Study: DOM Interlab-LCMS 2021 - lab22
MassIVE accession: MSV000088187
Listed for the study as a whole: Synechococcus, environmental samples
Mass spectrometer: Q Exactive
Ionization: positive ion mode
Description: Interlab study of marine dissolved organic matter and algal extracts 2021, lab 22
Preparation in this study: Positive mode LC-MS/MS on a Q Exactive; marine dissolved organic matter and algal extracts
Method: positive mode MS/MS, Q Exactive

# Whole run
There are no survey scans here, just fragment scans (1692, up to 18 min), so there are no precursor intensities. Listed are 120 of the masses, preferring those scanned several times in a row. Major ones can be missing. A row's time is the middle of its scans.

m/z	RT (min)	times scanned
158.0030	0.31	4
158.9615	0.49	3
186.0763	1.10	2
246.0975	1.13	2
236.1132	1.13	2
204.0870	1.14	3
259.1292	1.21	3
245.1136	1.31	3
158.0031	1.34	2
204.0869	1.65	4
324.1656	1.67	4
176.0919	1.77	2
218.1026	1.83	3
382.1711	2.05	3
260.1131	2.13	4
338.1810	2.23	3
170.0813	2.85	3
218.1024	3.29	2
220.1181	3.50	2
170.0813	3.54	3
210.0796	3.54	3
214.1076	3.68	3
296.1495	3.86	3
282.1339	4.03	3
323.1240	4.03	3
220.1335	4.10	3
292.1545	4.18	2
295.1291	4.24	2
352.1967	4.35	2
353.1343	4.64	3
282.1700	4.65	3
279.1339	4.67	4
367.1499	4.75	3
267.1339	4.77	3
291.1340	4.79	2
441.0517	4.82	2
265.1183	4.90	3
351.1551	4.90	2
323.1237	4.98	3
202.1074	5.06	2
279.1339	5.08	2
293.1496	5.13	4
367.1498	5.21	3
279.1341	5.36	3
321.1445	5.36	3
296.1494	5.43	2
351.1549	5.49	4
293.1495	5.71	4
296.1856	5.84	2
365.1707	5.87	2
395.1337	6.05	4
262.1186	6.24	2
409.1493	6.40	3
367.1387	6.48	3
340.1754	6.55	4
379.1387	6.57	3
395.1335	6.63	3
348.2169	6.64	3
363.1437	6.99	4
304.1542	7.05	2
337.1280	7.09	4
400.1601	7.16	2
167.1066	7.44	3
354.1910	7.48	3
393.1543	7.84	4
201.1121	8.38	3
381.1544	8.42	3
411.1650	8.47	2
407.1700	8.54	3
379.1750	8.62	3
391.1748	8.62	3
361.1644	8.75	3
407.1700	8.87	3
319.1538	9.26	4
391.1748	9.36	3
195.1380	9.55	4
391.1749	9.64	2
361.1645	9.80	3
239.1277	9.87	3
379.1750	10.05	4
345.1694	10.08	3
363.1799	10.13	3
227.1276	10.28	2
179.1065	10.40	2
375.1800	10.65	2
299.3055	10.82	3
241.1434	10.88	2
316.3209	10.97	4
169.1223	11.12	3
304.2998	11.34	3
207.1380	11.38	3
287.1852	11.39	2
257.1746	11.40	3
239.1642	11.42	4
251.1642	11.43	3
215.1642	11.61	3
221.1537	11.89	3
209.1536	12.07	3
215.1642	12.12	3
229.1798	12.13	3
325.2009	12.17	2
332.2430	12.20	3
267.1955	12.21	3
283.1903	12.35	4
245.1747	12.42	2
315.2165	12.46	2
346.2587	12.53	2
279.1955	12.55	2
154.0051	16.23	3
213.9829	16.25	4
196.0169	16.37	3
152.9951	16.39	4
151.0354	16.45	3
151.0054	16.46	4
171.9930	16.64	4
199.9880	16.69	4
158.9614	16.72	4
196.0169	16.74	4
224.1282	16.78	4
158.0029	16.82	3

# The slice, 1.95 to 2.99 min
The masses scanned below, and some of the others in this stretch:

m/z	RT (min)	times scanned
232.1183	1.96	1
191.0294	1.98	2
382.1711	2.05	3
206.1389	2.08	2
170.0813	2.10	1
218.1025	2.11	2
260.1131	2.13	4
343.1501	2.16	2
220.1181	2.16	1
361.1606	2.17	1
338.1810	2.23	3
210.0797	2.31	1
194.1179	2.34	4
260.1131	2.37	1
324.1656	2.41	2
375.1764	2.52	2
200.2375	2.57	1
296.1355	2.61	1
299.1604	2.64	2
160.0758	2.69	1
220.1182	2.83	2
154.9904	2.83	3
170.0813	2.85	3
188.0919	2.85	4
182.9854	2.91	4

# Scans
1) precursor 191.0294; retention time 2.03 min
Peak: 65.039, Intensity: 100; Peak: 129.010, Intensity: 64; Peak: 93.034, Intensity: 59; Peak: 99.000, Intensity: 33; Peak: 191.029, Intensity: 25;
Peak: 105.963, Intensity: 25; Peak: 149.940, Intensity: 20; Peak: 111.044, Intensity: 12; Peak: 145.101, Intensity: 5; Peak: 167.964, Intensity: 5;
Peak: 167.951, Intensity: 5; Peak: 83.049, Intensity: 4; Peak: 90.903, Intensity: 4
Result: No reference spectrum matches. Ranked ion formulas (unconfirmed): C7H12O2PS+ 0.09. Fragments with one fitting formula: 65.039 C5H5+.

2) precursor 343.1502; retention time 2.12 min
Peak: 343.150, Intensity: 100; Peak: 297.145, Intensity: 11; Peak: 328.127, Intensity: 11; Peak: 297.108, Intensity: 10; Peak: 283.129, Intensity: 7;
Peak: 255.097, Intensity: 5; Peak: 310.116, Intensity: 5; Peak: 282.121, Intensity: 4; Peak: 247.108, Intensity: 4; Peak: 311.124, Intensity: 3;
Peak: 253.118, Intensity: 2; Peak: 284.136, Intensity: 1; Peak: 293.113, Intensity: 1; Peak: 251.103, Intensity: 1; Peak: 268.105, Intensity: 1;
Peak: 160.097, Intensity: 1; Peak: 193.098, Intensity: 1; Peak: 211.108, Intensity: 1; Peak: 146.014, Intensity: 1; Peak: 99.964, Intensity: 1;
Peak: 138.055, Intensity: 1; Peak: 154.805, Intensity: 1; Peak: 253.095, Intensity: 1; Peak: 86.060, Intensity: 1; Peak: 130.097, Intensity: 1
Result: Likely formula C15H22N2O7 ([M+H]+, ion C15H23N2O7+). (p = 0.97).
Peaks: 86.060: C4H8NO+; 138.055: C7H8NO2+; 160.097: C7H14NO3+; 193.098: C10H13N2O2+; 211.108: C10H15N2O3+; 247.108: C13H15N2O3+; 251.103: C12H15N2O4+; 253.118: C12H17N2O4+; 255.097: C11H15N2O5+; 282.121: C13H18N2O5+•; 283.129: C13H19N2O5+; 284.136: C13H20N2O5+•; 293.113: C14H17N2O5+; 297.108: C13H17N2O6+; 297.145: C14H21N2O5+; 310.116: C14H18N2O6+•; 311.124: C14H19N2O6+; 328.127: C14H20N2O7+•; 343.150: C15H23N2O7+ precursor

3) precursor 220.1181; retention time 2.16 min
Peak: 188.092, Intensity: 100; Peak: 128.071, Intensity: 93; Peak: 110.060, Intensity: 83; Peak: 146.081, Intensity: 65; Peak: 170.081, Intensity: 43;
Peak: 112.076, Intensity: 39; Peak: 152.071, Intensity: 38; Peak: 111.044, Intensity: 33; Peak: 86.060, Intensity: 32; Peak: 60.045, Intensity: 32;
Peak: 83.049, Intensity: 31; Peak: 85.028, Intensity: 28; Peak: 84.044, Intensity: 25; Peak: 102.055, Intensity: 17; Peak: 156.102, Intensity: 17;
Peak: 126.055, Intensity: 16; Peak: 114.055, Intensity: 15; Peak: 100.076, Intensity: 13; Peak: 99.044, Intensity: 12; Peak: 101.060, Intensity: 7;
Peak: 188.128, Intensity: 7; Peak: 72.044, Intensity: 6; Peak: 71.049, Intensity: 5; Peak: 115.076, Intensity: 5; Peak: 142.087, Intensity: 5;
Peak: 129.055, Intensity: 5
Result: The ion is C9H18NO5+. (p = 1.00).
Peaks: 60.045: C2H6NO+; 71.049: C4H7O+; 72.044: C3H6NO+; 83.049: C5H7O+; 84.044: C4H6NO+; 85.028: C4H5O2+; 86.060: C4H8NO+; 99.044: C5H7O2+; 100.076: C5H10NO+; 101.060: C5H9O2+; 102.055: C4H8NO2+; 110.060: C6H8NO+; 111.044: C6H7O2+; 112.076: C6H10NO+; 114.055: C5H8NO2+; 115.076: C6H11O2+; 126.055: C6H8NO2+; 128.071: C6H10NO2+; 129.055: C6H9O3+; 142.087: C7H12NO2+; 146.081: C6H12NO3+; 152.071: C8H10NO2+; 156.102: C8H14NO2+; 170.081: C8H12NO3+; 188.092: C8H14NO4+

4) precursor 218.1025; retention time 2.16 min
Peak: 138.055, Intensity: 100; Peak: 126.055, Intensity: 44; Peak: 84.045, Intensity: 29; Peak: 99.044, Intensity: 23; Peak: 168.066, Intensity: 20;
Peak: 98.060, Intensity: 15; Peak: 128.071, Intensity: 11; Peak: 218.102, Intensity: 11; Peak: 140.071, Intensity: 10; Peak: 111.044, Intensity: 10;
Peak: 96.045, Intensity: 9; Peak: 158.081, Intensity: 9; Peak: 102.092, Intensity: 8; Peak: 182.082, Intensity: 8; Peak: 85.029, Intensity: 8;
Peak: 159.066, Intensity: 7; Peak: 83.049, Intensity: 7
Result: The ion is C9H16NO5+. Possibly formed in the source. (p = 1.00).
Peaks: 83.049: C5H7O+; 84.045: C4H6NO+; 85.029: C4H5O2+; 96.045: C5H6NO+; 98.060: C5H8NO+; 99.044: C5H7O2+; 102.092: C5H12NO+; 111.044: C6H7O2+; 126.055: C6H8NO2+; 128.071: C6H10NO2+; 138.055: C7H8NO2+; 140.071: C7H10NO2+; 158.081: C7H12NO3+; 159.066: C7H11O4+; 168.066: C8H10NO3+; 182.082: C9H12NO3+; 218.102: C9H16NO5+ precursor

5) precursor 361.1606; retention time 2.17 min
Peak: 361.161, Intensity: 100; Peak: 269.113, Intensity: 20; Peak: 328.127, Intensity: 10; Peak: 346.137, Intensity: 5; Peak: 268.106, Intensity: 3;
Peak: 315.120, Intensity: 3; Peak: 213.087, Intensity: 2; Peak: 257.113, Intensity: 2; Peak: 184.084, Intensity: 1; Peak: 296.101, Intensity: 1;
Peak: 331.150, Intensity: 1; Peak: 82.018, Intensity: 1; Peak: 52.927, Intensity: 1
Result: Likely formula C15H24N2O8 ([M+H]+, ion C15H25N2O8+). (p = 0.94).
Peaks: 213.087: C9H13N2O4+; 257.113: C11H17N2O5+; 268.106: C12H16N2O5+•; 269.113: C12H17N2O5+; 315.120: C13H19N2O7+; 328.127: C14H20N2O7+•; 331.150: C14H23N2O7+; 346.137: C14H22N2O8+•; 361.161: C15H25N2O8+ precursor

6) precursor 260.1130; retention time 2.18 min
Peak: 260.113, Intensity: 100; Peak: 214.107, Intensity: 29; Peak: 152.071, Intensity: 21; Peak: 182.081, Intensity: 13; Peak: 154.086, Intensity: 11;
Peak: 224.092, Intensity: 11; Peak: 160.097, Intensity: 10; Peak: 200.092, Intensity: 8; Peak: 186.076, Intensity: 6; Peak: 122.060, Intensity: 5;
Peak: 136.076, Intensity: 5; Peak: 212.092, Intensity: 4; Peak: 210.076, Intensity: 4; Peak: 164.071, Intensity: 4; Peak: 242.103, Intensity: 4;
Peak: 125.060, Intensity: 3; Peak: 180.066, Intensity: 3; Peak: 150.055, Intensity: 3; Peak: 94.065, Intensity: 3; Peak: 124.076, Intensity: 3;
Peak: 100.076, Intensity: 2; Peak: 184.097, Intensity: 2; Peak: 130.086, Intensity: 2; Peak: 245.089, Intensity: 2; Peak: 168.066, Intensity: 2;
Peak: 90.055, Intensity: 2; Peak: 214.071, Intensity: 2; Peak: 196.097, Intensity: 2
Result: Likely formula C11H17NO6 ([M+H]+, ion C11H18NO6+). (p = 0.97).
Peaks: 90.055: C3H8NO2+; 94.065: C6H8N+; 100.076: C5H10NO+; 122.060: C7H8NO+; 124.076: C7H10NO+; 125.060: C7H9O2+; 130.086: C6H12NO2+; 136.076: C8H10NO+; 150.055: C8H8NO2+; 152.071: C8H10NO2+; 154.086: C8H12NO2+; 160.097: C7H14NO3+; 164.071: C9H10NO2+; 168.066: C8H10NO3+; 180.066: C9H10NO3+; 182.081: C9H12NO3+; 184.097: C9H14NO3+; 186.076: C8H12NO4+; 196.097: C10H14NO3+; 200.092: C9H14NO4+; 210.076: C10H12NO4+; 212.092: C10H14NO4+; 214.071: C9H12NO5+; 214.107: C10H16NO4+; 224.092: C11H14NO4+; 242.103: C11H16NO5+; 260.113: C11H18NO6+ precursor

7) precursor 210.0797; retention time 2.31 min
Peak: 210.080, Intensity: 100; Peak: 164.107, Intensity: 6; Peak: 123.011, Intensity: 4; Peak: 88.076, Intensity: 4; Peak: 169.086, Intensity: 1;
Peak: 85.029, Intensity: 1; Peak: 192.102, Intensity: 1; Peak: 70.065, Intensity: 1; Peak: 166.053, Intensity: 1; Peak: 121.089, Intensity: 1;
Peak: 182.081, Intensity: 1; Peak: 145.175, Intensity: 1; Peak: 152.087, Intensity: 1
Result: The ion is C7H16NO4S+. (p = 0.95).
Peaks: 70.065: C4H8N+; 85.029: C4H5O2+; 88.076: C4H10NO+; 123.011: C3H7O3S+; 166.053: C5H12NO3S+; 210.080: C7H16NO4S+ precursor

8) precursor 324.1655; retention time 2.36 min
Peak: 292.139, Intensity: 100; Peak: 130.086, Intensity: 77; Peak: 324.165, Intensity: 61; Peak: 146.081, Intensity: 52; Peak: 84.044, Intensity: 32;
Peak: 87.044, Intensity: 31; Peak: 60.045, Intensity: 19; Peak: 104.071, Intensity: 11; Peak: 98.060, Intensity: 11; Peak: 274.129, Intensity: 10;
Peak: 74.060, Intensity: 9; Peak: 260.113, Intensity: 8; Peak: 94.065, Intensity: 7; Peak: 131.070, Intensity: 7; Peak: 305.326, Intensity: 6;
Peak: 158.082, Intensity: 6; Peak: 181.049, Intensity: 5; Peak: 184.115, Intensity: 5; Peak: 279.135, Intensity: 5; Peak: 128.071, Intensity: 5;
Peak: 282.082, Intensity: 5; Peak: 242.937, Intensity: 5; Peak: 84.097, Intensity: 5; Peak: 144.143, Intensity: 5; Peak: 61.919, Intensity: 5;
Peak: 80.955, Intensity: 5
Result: Likely formula C13H25NO8 ([M+H]+, ion C13H26NO8+). (p = 0.95).
Peaks: 60.045: C2H6NO+; 74.060: C3H8NO+; 84.044: C4H6NO+; 87.044: C4H7O2+; 94.065: C6H8N+; 98.060: C5H8NO+; 104.071: C4H10NO2+; 128.071: C6H10NO2+; 130.086: C6H12NO2+; 131.070: C6H11O3+; 146.081: C6H12NO3+; 158.082: C7H12NO3+; 260.113: C11H18NO6+; 274.129: C12H20NO6+; 292.139: C12H22NO7+; 324.165: C13H26NO8+ precursor

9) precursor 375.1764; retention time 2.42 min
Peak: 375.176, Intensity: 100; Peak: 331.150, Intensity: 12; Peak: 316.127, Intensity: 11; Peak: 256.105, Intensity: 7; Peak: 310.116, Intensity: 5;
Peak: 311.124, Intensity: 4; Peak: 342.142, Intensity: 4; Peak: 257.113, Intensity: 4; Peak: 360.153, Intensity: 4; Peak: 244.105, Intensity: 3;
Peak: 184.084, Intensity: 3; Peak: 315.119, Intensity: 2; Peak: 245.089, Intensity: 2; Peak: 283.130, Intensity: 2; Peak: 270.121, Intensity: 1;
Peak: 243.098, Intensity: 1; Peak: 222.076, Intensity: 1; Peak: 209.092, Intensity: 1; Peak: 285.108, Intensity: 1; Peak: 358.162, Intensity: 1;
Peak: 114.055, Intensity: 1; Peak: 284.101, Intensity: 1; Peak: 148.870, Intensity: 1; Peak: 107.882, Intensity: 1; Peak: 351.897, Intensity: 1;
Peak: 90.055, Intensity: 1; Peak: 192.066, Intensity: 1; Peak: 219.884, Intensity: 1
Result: Likely formula C16H26N2O8 ([M+H]+, ion C16H27N2O8+). (p = 0.88).
Peaks: 90.055: C3H8NO2+; 114.055: C5H8NO2+; 184.084: C8H12N2O3+•; 192.066: C10H10NO3+; 209.092: C10H13N2O3+; 243.098: C10H15N2O5+; 244.105: C10H16N2O5+•; 245.089: C10H15NO6+•; 256.105: C11H16N2O5+•; 257.113: C11H17N2O5+; 270.121: C12H18N2O5+•; 285.108: C12H17N2O6+; 310.116: C14H18N2O6+•; 311.124: C14H19N2O6+; 315.119: C13H19N2O7+; 316.127: C13H20N2O7+•; 331.150: C14H23N2O7+; 342.142: C15H22N2O7+•; 360.153: C15H24N2O8+•; 375.176: C16H27N2O8+ precursor

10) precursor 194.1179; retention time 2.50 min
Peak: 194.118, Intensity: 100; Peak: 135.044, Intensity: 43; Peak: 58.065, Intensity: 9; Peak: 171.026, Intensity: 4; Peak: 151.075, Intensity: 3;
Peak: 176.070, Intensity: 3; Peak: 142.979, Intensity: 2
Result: Likely formula C11H16NO2 ([M]+, ion C11H16NO2+). (p = 0.85).
Ranked candidates for C11H16NO2 [M]+: (4-carboxyphenyl)methyl-trimethylazanium, C[N+](C)(C)Cc1ccc(C(=O)O)cc1 (52%); (3-carboxyphenyl)methyl-trimethylazanium, C[N+](C)(C)Cc1cccc(C(=O)O)c1 (6%); none of these (42%)
Peaks: 58.065: C3H8N+; 135.044: C8H7O2+; 151.075: C9H11O2+; 194.118: C11H16NO2+ precursor

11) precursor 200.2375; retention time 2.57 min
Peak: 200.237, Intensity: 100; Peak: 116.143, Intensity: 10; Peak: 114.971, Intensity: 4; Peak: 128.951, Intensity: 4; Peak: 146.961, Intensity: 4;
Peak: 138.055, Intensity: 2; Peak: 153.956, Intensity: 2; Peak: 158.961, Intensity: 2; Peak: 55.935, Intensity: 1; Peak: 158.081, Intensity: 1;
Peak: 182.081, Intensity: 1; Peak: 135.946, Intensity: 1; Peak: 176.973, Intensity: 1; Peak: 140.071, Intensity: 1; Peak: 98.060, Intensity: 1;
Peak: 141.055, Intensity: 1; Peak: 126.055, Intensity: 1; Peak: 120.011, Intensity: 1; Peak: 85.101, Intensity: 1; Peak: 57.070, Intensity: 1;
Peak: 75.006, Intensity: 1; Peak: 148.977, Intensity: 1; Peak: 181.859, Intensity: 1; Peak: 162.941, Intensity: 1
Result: Best ion formula, uncertain: C13H30N+.

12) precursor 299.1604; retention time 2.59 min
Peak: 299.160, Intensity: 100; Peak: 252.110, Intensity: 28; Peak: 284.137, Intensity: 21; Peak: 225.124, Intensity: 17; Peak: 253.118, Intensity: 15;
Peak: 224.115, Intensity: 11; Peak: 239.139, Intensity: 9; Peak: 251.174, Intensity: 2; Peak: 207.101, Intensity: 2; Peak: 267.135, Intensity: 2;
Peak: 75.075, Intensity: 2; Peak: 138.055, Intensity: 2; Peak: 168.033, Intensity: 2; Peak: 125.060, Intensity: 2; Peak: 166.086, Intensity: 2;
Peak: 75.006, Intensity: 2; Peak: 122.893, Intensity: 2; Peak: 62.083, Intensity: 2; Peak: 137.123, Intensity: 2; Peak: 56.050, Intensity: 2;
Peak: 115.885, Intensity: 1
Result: Likely formula C14H22N2O5 ([M+H]+, ion C14H23N2O5+). (p = 0.94).
Peaks: 56.050: C3H6N+; 125.060: C7H9O2+; 138.055: C7H8NO2+; 166.086: C9H12NO2+; 207.101: C12H15O3+; 224.115: C11H16N2O3+•; 225.124: C11H17N2O3+; 239.139: C12H19N2O3+; 252.110: C12H16N2O4+•; 253.118: C12H17N2O4+; 267.135: C13H19N2O4+; 284.137: C13H20N2O5+•; 299.160: C14H23N2O5+ precursor

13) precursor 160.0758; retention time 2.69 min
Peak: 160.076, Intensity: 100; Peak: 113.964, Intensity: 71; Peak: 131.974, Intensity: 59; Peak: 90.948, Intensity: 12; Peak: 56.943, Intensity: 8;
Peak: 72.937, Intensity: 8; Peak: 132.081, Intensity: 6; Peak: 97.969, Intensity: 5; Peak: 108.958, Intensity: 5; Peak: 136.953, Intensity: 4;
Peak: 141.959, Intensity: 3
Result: Best ion formula, uncertain: C10H10NO+. The call may need more than this one scan. Much of the strong signal is not assigned to this ion.

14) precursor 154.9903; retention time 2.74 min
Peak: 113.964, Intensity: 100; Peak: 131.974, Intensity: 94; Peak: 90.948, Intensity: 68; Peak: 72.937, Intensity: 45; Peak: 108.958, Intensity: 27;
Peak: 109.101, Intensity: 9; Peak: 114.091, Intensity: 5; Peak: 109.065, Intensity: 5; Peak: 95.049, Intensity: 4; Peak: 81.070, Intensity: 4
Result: Reads as inorganic or metal-containing ion. (p = 0.80)

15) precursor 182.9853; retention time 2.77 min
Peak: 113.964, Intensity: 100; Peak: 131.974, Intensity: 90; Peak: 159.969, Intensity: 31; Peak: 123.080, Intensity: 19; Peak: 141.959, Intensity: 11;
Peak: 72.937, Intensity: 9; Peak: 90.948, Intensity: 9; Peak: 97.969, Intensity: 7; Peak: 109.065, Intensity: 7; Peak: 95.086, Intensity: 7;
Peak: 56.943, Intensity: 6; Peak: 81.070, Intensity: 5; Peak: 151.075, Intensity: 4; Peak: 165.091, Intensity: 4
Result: Reads as inorganic or metal-containing ion. A better scan would help confirm this. (p = 0.78)

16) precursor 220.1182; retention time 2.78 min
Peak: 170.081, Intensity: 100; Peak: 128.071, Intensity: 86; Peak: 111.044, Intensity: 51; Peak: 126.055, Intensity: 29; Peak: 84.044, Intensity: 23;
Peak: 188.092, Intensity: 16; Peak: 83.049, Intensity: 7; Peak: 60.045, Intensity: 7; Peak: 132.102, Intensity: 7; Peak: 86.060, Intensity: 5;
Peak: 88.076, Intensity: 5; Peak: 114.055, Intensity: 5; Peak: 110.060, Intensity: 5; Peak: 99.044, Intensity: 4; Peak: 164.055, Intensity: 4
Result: Likely formula C9H17NO5 ([M+H]+, ion C9H18NO5+). (p = 0.98). Class: Organooxygen compounds.
Peaks: 60.045: C2H6NO+; 83.049: C5H7O+; 84.044: C4H6NO+; 86.060: C4H8NO+; 88.076: C4H10NO+; 99.044: C5H7O2+; 110.060: C6H8NO+; 111.044: C6H7O2+; 114.055: C5H8NO2+; 126.055: C6H8NO2+; 128.071: C6H10NO2+; 132.102: C6H14NO2+; 164.055: C5H10NO5+; 170.081: C8H12NO3+; 188.092: C8H14NO4+

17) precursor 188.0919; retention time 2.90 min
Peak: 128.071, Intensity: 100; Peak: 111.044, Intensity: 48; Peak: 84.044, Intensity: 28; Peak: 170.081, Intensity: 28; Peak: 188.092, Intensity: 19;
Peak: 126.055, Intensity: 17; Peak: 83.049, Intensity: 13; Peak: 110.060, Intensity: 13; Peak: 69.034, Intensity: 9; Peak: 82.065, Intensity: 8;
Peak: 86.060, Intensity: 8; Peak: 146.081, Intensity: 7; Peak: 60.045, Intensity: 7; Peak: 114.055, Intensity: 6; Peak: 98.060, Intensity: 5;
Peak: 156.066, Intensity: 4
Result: The ion is C8H14NO4+. (p = 1.00). Class: Organooxygen compounds.
Peaks: 60.045: C2H6NO+; 69.034: C4H5O+; 82.065: C5H8N+; 83.049: C5H7O+; 84.044: C4H6NO+; 86.060: C4H8NO+; 98.060: C5H8NO+; 110.060: C6H8NO+; 111.044: C6H7O2+; 114.055: C5H8NO2+; 126.055: C6H8NO2+; 128.071: C6H10NO2+; 146.081: C6H12NO3+; 156.066: C7H10NO3+; 170.081: C8H12NO3+; 188.092: C8H14NO4+ precursor

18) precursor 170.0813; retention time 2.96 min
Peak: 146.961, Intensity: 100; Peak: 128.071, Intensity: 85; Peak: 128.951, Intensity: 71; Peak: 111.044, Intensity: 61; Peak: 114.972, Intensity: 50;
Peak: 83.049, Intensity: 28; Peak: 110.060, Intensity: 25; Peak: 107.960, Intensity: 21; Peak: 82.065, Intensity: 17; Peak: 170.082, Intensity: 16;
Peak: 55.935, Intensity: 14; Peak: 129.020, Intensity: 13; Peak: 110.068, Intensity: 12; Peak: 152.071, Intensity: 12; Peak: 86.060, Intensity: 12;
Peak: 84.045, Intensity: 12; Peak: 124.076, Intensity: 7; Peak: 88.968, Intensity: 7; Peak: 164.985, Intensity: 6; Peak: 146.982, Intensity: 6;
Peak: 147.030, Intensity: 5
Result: The ion is C8H12NO3+. A better scan would help confirm this.

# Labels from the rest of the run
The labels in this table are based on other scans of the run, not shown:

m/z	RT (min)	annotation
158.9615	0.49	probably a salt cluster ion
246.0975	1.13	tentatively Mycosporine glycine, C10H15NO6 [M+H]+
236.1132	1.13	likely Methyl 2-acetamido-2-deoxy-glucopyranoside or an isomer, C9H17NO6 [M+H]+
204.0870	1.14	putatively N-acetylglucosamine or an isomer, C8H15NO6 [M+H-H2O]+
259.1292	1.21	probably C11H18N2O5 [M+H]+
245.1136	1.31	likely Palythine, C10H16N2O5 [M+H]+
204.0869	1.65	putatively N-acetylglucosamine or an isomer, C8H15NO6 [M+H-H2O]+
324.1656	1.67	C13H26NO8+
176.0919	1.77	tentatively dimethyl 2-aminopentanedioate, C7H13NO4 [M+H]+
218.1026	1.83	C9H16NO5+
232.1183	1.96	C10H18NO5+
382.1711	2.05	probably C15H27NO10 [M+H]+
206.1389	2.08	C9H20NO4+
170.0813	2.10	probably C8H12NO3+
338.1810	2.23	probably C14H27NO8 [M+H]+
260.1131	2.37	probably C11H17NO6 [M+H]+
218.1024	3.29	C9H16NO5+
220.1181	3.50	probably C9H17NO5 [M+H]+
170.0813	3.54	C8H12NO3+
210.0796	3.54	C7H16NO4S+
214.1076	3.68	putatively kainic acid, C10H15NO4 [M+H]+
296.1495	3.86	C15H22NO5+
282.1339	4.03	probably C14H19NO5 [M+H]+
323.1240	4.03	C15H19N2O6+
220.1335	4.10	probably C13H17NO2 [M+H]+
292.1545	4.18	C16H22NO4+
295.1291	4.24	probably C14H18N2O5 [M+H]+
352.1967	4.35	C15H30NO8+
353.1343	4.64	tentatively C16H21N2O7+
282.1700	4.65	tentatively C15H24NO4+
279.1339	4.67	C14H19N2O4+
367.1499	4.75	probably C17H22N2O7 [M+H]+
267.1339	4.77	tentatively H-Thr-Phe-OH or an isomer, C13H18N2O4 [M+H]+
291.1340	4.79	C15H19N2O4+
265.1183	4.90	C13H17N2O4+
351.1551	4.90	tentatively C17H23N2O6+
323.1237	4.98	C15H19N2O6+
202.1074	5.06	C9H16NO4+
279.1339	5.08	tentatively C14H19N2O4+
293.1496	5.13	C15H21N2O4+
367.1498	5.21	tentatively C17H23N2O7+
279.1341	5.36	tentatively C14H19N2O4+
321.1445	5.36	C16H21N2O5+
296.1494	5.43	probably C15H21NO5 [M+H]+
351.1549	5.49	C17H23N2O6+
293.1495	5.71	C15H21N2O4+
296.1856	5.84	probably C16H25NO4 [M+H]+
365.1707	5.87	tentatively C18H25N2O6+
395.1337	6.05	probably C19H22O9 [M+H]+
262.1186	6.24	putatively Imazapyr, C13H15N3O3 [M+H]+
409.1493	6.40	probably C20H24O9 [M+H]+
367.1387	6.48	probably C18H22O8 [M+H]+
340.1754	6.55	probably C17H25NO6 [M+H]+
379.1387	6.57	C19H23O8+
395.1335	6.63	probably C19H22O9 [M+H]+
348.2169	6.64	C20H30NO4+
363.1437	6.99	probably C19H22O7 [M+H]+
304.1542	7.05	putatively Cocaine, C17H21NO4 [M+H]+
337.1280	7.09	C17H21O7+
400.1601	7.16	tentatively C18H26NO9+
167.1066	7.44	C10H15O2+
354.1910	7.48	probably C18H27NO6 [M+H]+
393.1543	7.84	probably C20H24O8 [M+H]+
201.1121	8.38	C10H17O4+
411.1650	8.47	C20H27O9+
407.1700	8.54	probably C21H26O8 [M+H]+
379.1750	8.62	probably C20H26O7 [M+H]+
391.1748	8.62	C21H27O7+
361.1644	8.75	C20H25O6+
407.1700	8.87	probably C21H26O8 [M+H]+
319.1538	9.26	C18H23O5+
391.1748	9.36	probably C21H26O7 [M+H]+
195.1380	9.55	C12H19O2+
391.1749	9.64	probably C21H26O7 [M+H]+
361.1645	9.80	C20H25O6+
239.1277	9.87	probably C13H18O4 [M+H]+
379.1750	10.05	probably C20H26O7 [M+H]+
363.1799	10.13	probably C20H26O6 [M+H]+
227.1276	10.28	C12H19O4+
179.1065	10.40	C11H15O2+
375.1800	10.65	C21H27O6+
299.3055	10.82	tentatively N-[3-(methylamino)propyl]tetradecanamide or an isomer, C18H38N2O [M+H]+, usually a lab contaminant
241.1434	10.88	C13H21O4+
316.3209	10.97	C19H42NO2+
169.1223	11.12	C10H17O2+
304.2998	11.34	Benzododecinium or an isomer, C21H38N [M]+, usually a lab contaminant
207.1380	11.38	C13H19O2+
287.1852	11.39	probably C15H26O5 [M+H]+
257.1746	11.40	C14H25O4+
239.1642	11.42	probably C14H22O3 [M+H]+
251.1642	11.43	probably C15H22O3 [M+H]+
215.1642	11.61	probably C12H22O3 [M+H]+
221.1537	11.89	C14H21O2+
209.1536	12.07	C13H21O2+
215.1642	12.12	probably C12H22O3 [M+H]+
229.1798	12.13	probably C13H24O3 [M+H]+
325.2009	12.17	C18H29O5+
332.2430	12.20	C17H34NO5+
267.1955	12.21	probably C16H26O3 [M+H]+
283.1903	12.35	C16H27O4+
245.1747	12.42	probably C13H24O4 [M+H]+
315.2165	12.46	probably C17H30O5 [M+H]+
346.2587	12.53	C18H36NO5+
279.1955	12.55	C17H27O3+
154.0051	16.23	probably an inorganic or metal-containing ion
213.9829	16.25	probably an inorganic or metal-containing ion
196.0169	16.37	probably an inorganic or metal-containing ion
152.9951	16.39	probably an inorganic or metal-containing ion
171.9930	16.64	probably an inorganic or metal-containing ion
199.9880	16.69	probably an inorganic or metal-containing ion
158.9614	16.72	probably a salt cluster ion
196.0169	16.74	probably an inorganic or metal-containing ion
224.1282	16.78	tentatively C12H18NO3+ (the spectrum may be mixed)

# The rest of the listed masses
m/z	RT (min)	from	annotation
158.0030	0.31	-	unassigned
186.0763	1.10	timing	probably [M+H-2H2O]+ of the molecule that gives 204.0870 (putatively N-acetylglucosamine or an isomer)
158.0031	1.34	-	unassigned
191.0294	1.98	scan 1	unassigned
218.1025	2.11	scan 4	C9H16NO5+
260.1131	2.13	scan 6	probably C11H17NO6 [M+H]+
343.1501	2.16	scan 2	probably C15H22N2O7 [M+H]+
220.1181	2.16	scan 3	C9H18NO5+
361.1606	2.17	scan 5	probably C15H24N2O8 [M+H]+
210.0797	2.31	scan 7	C7H16NO4S+
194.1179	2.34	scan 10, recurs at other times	probably C11H16NO2 [M]+ (perhaps background, or a peak's tail)
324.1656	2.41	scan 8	probably C13H25NO8 [M+H]+
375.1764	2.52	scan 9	probably C16H26N2O8 [M+H]+
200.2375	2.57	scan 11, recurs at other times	tentatively C13H30N+ (perhaps background, or a peak's tail)
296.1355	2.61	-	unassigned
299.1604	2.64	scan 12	probably C14H22N2O5 [M+H]+
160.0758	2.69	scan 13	tentatively C10H10NO+ (the spectrum may be mixed)
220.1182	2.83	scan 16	probably C9H17NO5 [M+H]+
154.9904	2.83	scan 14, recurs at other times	probably an inorganic or metal-containing ion (perhaps background, or a peak's tail)
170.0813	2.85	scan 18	probably C8H12NO3+
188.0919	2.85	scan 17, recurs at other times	C8H14NO4+ (perhaps background, or a peak's tail)
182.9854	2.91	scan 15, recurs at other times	probably an inorganic or metal-containing ion (perhaps background, or a peak's tail)
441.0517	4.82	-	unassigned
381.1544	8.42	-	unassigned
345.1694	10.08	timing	probably [M+H-H2O]+ of the molecule that gives 363.1799 (C20H26O6)
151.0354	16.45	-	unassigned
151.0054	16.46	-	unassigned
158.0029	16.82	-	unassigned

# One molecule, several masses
- At 1.14 min, 2 masses probably come from one molecule, putatively N-acetylglucosamine or an isomer (C8H15NO6): 204.0870 [M+H-H2O]+ and 186.0763 [M+H-2H2O]+.
- At 10.13 min, 2 masses probably come from one molecule, C20H26O6: 363.1799 [M+H]+ and 345.1694 [M+H-H2O]+.